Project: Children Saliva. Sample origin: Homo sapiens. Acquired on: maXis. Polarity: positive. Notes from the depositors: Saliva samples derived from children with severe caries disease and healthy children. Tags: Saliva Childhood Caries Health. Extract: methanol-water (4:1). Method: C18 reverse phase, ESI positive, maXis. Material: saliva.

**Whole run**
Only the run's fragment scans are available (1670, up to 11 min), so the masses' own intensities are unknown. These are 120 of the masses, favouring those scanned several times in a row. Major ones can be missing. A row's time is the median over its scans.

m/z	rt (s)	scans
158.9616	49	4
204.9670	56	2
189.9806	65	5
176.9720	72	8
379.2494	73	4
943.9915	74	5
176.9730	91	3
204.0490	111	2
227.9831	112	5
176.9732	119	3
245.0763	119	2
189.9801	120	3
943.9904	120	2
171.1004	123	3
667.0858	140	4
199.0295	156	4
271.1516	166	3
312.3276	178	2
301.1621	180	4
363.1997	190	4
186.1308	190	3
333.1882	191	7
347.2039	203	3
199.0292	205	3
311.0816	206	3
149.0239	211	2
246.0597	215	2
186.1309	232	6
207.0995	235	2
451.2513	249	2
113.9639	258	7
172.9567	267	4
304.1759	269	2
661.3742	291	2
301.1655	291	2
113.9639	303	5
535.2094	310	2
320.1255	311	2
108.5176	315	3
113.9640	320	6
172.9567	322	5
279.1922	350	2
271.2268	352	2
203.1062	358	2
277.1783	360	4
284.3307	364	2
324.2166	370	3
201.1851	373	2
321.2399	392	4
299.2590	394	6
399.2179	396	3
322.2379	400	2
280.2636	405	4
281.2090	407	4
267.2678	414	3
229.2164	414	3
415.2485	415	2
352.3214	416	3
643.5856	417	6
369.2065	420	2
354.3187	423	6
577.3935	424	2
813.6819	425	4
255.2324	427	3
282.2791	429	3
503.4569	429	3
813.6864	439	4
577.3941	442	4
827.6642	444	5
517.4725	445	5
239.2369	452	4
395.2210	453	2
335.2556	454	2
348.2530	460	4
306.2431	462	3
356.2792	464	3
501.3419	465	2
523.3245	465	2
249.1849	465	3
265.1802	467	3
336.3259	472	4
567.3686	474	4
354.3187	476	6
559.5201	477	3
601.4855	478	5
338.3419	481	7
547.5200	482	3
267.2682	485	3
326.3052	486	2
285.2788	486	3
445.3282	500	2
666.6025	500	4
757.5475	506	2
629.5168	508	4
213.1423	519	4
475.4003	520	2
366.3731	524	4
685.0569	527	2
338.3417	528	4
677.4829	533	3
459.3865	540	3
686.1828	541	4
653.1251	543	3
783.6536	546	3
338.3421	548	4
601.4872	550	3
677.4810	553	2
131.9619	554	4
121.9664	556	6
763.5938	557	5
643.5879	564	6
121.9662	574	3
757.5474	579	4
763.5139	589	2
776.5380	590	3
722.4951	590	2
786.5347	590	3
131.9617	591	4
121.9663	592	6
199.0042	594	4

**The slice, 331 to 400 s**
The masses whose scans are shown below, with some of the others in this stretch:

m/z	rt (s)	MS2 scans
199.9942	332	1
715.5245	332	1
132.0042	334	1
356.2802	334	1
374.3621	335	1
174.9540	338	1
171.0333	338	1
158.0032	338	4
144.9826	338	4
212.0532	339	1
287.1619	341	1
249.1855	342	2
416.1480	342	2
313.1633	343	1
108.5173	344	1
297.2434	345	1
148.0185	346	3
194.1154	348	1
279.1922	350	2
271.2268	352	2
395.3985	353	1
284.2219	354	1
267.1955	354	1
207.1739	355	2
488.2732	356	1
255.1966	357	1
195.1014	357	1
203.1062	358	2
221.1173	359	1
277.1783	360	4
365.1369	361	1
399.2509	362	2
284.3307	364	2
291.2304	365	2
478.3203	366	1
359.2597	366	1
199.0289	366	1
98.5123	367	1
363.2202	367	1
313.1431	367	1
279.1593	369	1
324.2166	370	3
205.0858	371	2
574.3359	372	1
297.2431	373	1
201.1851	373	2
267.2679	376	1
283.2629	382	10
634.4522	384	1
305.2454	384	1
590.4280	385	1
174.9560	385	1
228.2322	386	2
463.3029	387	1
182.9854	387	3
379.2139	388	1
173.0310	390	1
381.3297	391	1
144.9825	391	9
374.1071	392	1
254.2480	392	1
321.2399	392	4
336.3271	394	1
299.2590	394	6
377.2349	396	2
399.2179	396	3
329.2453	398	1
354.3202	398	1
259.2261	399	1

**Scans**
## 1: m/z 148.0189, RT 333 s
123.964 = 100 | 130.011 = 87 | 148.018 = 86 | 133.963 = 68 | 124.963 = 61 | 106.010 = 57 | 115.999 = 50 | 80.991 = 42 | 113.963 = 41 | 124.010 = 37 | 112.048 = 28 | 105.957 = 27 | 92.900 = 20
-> Reads as inorganic or metal-containing ion. A better scan would help confirm this. (p = 0.60)

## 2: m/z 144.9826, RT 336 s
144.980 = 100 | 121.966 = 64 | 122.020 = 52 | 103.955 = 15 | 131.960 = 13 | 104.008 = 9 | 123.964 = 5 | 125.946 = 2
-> Likely chromium adduct ion: CrC2H7NO3+. (p = 0.86)

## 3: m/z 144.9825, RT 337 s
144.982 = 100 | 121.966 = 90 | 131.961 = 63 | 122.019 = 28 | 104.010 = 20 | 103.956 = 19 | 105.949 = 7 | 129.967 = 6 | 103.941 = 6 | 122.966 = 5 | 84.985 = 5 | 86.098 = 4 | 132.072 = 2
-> Likely iron adduct ion: FeC3H7NO2+. (p = 0.96)

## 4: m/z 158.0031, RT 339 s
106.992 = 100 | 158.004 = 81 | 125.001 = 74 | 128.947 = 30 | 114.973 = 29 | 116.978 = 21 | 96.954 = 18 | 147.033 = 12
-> Reads as inorganic or metal-containing ion. A better scan would help confirm this. (p = 0.61)

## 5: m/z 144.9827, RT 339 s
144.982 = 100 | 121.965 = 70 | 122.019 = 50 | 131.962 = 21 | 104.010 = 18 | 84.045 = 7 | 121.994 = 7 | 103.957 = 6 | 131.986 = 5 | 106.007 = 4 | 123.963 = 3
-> Likely chromium adduct ion: CrC2H7NO3+. (p = 0.86)

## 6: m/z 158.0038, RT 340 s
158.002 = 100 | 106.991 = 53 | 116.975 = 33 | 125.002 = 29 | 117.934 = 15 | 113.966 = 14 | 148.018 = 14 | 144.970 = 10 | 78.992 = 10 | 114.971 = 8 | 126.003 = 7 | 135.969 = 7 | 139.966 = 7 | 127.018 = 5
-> Reads as inorganic or metal-containing ion. A better scan would help confirm this. (p = 0.58)

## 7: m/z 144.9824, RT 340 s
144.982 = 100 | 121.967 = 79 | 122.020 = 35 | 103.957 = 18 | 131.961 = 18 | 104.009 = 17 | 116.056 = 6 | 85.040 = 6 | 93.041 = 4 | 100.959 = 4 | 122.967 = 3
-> Likely iron adduct ion: FeC3H7NO2+. (p = 0.96)

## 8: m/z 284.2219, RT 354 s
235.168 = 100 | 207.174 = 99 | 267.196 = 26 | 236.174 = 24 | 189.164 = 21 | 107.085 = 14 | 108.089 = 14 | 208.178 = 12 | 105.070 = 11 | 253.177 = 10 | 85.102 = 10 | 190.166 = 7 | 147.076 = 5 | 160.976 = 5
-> The ion is C16H30NO3+. (p = 0.91).
Assigned peaks: 85.102 = C6H13+ loss of C10H17NO3; 105.070 = C8H9+; 107.085 = C8H11+ loss of C8H19NO3; 189.164 = C14H21+; 207.174 = C14H23O+ loss of C2H7NO2; 235.168 = C15H23O2+; 267.196 = C16H27O3+ loss of NH3

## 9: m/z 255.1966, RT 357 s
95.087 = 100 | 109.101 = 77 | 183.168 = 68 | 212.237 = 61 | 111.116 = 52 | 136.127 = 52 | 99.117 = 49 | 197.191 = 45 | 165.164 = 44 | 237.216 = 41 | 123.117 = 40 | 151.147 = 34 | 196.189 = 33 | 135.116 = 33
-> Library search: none. No formula scored well. Small ions: 165.164 C12H21+, 123.117 C9H15+, 109.101 C8H13+, 99.117 C7H15+.

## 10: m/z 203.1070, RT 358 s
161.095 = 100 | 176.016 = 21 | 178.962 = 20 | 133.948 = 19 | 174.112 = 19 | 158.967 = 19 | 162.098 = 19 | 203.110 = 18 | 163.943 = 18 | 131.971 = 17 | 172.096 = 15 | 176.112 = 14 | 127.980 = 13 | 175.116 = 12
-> Tentative composition C13H15O2+. Some main peaks are unassigned, so the spectrum may be mixed.

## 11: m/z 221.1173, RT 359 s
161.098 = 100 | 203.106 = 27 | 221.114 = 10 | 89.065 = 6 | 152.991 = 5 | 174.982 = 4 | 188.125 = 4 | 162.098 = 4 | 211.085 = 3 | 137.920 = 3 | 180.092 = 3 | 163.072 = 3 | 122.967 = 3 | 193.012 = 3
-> The ion is C13H17O3+. Another ion of the same compound would help confirm this.

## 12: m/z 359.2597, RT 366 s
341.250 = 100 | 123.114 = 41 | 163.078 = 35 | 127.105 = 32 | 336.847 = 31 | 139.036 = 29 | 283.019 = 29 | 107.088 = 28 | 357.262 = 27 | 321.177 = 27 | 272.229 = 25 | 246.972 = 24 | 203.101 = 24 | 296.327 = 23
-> Tentative composition C23H35O3+. Some main peaks are unassigned, so the spectrum may be mixed.

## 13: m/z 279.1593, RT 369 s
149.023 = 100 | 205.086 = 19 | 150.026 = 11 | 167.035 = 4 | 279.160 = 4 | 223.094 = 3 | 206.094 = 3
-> The ion is C16H23O4+. (p = 1.00). Class: Benzene and substituted derivatives.
Assigned peaks: 149.023 = C8H5O3+ loss of C8H18O; 205.086 = C12H13O3+ loss of C4H10O; 279.160 = precursor

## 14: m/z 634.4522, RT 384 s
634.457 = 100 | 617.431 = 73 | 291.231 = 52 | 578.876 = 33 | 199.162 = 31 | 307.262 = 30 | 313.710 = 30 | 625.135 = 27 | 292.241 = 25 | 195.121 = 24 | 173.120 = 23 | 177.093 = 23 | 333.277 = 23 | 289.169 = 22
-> Tentative composition C33H64NO10+. A better scan would help confirm this.

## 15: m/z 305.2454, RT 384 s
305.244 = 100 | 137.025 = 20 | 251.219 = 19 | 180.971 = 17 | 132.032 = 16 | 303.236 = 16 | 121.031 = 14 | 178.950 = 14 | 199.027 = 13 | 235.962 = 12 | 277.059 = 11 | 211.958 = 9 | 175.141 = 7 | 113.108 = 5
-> The ion is C18H34NaO2+. Another ion of the same compound would help confirm this.

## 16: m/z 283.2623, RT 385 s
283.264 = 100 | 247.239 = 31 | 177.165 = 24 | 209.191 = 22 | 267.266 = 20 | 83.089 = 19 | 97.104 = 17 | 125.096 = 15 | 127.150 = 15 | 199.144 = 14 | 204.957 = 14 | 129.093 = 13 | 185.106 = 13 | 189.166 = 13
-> Tentative composition C18H35O2+. Some main peaks are unassigned, so the spectrum may be mixed.

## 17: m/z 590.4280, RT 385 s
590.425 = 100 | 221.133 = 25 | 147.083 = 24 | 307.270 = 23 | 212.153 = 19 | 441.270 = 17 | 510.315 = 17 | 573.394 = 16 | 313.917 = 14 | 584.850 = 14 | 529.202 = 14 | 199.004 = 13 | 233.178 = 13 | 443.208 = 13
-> Tentative composition C31H60NO9+. A better scan would help confirm this.

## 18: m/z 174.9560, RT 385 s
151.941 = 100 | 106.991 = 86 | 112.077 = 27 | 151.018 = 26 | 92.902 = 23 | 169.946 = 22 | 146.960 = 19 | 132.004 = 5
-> Reads as inorganic or metal-containing ion. A better scan would help confirm this. (p = 0.54)

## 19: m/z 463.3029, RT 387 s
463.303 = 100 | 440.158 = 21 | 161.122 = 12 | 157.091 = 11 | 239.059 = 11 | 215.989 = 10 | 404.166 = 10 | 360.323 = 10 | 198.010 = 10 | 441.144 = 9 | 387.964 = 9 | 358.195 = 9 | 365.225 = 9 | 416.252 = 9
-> Tentative composition C27H43O6+. A better scan would help confirm this.

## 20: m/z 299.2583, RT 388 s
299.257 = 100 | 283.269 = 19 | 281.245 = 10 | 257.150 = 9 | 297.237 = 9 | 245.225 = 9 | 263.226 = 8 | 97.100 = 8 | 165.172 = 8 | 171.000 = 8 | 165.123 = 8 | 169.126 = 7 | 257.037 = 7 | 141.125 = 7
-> Tentative composition C18H35O3+.

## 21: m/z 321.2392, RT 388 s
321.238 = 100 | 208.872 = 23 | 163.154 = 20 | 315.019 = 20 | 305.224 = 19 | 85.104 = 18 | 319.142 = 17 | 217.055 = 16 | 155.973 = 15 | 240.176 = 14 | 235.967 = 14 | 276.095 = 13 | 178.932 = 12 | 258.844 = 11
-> Tentative composition C18H34NaO3+. Another ion of the same compound would help confirm this. Some main peaks are unassigned, so the spectrum may be mixed.

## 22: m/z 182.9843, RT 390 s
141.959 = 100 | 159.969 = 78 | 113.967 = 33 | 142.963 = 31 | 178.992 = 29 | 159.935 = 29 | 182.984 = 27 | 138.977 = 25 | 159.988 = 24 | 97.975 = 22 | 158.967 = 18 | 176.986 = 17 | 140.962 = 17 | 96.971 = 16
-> Reads as inorganic or metal-containing ion. A better scan would help confirm this. (p = 0.70)

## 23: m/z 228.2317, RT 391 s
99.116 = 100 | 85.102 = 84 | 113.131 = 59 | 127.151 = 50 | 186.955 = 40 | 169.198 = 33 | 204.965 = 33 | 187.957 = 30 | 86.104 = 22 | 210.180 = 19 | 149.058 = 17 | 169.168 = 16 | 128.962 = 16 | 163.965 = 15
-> Tentative composition C14H30NO+. Some main peaks are unassigned, so the spectrum may be mixed.

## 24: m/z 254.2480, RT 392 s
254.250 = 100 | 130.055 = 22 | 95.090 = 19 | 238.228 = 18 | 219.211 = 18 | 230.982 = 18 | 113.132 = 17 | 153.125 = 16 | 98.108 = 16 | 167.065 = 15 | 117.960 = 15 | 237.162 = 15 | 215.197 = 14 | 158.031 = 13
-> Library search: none. No formula scored well. Precursor loses H2O + NH3 to 219.211. Small ions: 113.132 C8H17+.

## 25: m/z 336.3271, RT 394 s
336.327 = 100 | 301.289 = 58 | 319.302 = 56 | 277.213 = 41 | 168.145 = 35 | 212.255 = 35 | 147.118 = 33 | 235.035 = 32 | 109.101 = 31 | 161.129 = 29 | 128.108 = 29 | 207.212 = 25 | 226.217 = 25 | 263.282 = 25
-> Tentative composition C22H42NO+. Some main peaks are unassigned, so the spectrum may be mixed.

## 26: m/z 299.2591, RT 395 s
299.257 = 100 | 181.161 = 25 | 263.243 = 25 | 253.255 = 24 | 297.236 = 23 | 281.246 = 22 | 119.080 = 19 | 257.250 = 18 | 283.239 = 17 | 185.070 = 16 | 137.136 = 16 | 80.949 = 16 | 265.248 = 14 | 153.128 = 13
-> The ion is C18H35O3+. Some main peaks are unassigned, so the spectrum may be mixed.

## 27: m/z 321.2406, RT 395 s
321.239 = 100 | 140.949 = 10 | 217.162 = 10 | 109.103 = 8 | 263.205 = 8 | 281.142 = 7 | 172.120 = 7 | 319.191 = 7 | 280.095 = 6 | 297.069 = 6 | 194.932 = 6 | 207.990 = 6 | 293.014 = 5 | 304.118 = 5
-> The ion is C18H34NaO3+. Another ion of the same compound would help confirm this.

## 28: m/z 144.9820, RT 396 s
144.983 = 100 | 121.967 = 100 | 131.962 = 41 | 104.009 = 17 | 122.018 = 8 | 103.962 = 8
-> Likely iron adduct ion: FeC3H7NO2+. A better scan would help confirm this. (p = 0.92)

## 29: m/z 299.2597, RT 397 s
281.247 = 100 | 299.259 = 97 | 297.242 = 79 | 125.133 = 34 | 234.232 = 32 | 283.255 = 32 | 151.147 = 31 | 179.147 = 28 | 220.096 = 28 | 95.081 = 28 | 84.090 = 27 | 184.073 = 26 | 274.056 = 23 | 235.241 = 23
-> Tentative composition C18H35O3+.

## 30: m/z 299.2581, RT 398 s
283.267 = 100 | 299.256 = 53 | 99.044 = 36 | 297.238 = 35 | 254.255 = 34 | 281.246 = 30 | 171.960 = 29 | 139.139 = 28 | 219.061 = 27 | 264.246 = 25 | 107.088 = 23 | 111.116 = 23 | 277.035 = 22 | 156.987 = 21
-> Tentative composition C18H35O3+. Some main peaks are unassigned, so the spectrum may be mixed.

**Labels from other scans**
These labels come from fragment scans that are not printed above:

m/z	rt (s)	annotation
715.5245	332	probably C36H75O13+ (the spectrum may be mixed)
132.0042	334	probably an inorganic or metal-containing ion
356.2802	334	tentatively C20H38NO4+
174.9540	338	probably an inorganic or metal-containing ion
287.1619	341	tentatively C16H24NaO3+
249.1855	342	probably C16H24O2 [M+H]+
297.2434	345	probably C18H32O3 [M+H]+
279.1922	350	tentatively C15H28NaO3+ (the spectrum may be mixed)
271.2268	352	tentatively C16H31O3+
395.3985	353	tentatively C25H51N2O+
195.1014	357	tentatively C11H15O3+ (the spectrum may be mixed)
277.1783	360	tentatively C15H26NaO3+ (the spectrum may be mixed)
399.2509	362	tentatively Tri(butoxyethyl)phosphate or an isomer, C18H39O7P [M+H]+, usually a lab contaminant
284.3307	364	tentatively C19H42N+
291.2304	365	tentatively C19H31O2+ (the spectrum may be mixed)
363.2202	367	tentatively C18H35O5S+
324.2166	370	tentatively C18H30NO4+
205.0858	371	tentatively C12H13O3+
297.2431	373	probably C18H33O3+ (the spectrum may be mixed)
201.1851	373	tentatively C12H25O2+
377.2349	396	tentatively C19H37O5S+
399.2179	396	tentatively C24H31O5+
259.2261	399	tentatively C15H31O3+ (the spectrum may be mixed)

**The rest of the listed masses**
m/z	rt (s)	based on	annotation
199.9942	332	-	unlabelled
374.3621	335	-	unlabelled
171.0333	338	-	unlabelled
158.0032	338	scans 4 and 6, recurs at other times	probably an inorganic or metal-containing ion (perhaps background, or a peak's tail)
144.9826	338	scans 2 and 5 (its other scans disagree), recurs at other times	probably a chromium adduct ion (perhaps background, or a peak's tail)
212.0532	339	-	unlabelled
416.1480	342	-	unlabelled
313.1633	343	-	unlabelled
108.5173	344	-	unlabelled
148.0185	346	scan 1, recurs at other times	probably an inorganic or metal-containing ion (perhaps background, or a peak's tail)
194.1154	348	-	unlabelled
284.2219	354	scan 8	C16H30NO3+
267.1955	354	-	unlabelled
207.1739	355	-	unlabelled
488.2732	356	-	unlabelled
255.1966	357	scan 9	unlabelled
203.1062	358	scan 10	tentatively C13H15O2+ (the spectrum may be mixed)
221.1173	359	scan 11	probably C13H17O3+
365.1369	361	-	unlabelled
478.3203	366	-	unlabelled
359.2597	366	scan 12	tentatively C23H35O3+ (the spectrum may be mixed)
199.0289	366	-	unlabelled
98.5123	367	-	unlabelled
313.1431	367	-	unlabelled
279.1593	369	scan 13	C16H23O4+
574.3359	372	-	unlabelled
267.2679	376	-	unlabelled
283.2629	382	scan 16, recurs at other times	tentatively C18H35O2+ (the spectrum may be mixed) (perhaps background, or a peak's tail)
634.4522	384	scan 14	tentatively C33H64NO10+
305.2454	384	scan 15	probably C18H34NaO2+
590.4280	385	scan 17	tentatively C31H60NO9+
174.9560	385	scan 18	probably an inorganic or metal-containing ion
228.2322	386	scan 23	tentatively C14H30NO+ (the spectrum may be mixed)
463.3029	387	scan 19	tentatively C27H43O6+
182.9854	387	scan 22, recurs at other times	probably an inorganic or metal-containing ion (perhaps background, or a peak's tail)
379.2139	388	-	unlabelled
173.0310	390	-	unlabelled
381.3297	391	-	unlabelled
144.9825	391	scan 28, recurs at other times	probably an iron adduct ion (perhaps background, or a peak's tail)
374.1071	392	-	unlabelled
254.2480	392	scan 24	unlabelled
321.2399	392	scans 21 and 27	tentatively C18H34NaO3+ (the spectrum may be mixed)
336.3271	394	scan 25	tentatively C22H42NO+ (the spectrum may be mixed)
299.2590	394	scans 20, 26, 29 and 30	tentatively C18H35O3+
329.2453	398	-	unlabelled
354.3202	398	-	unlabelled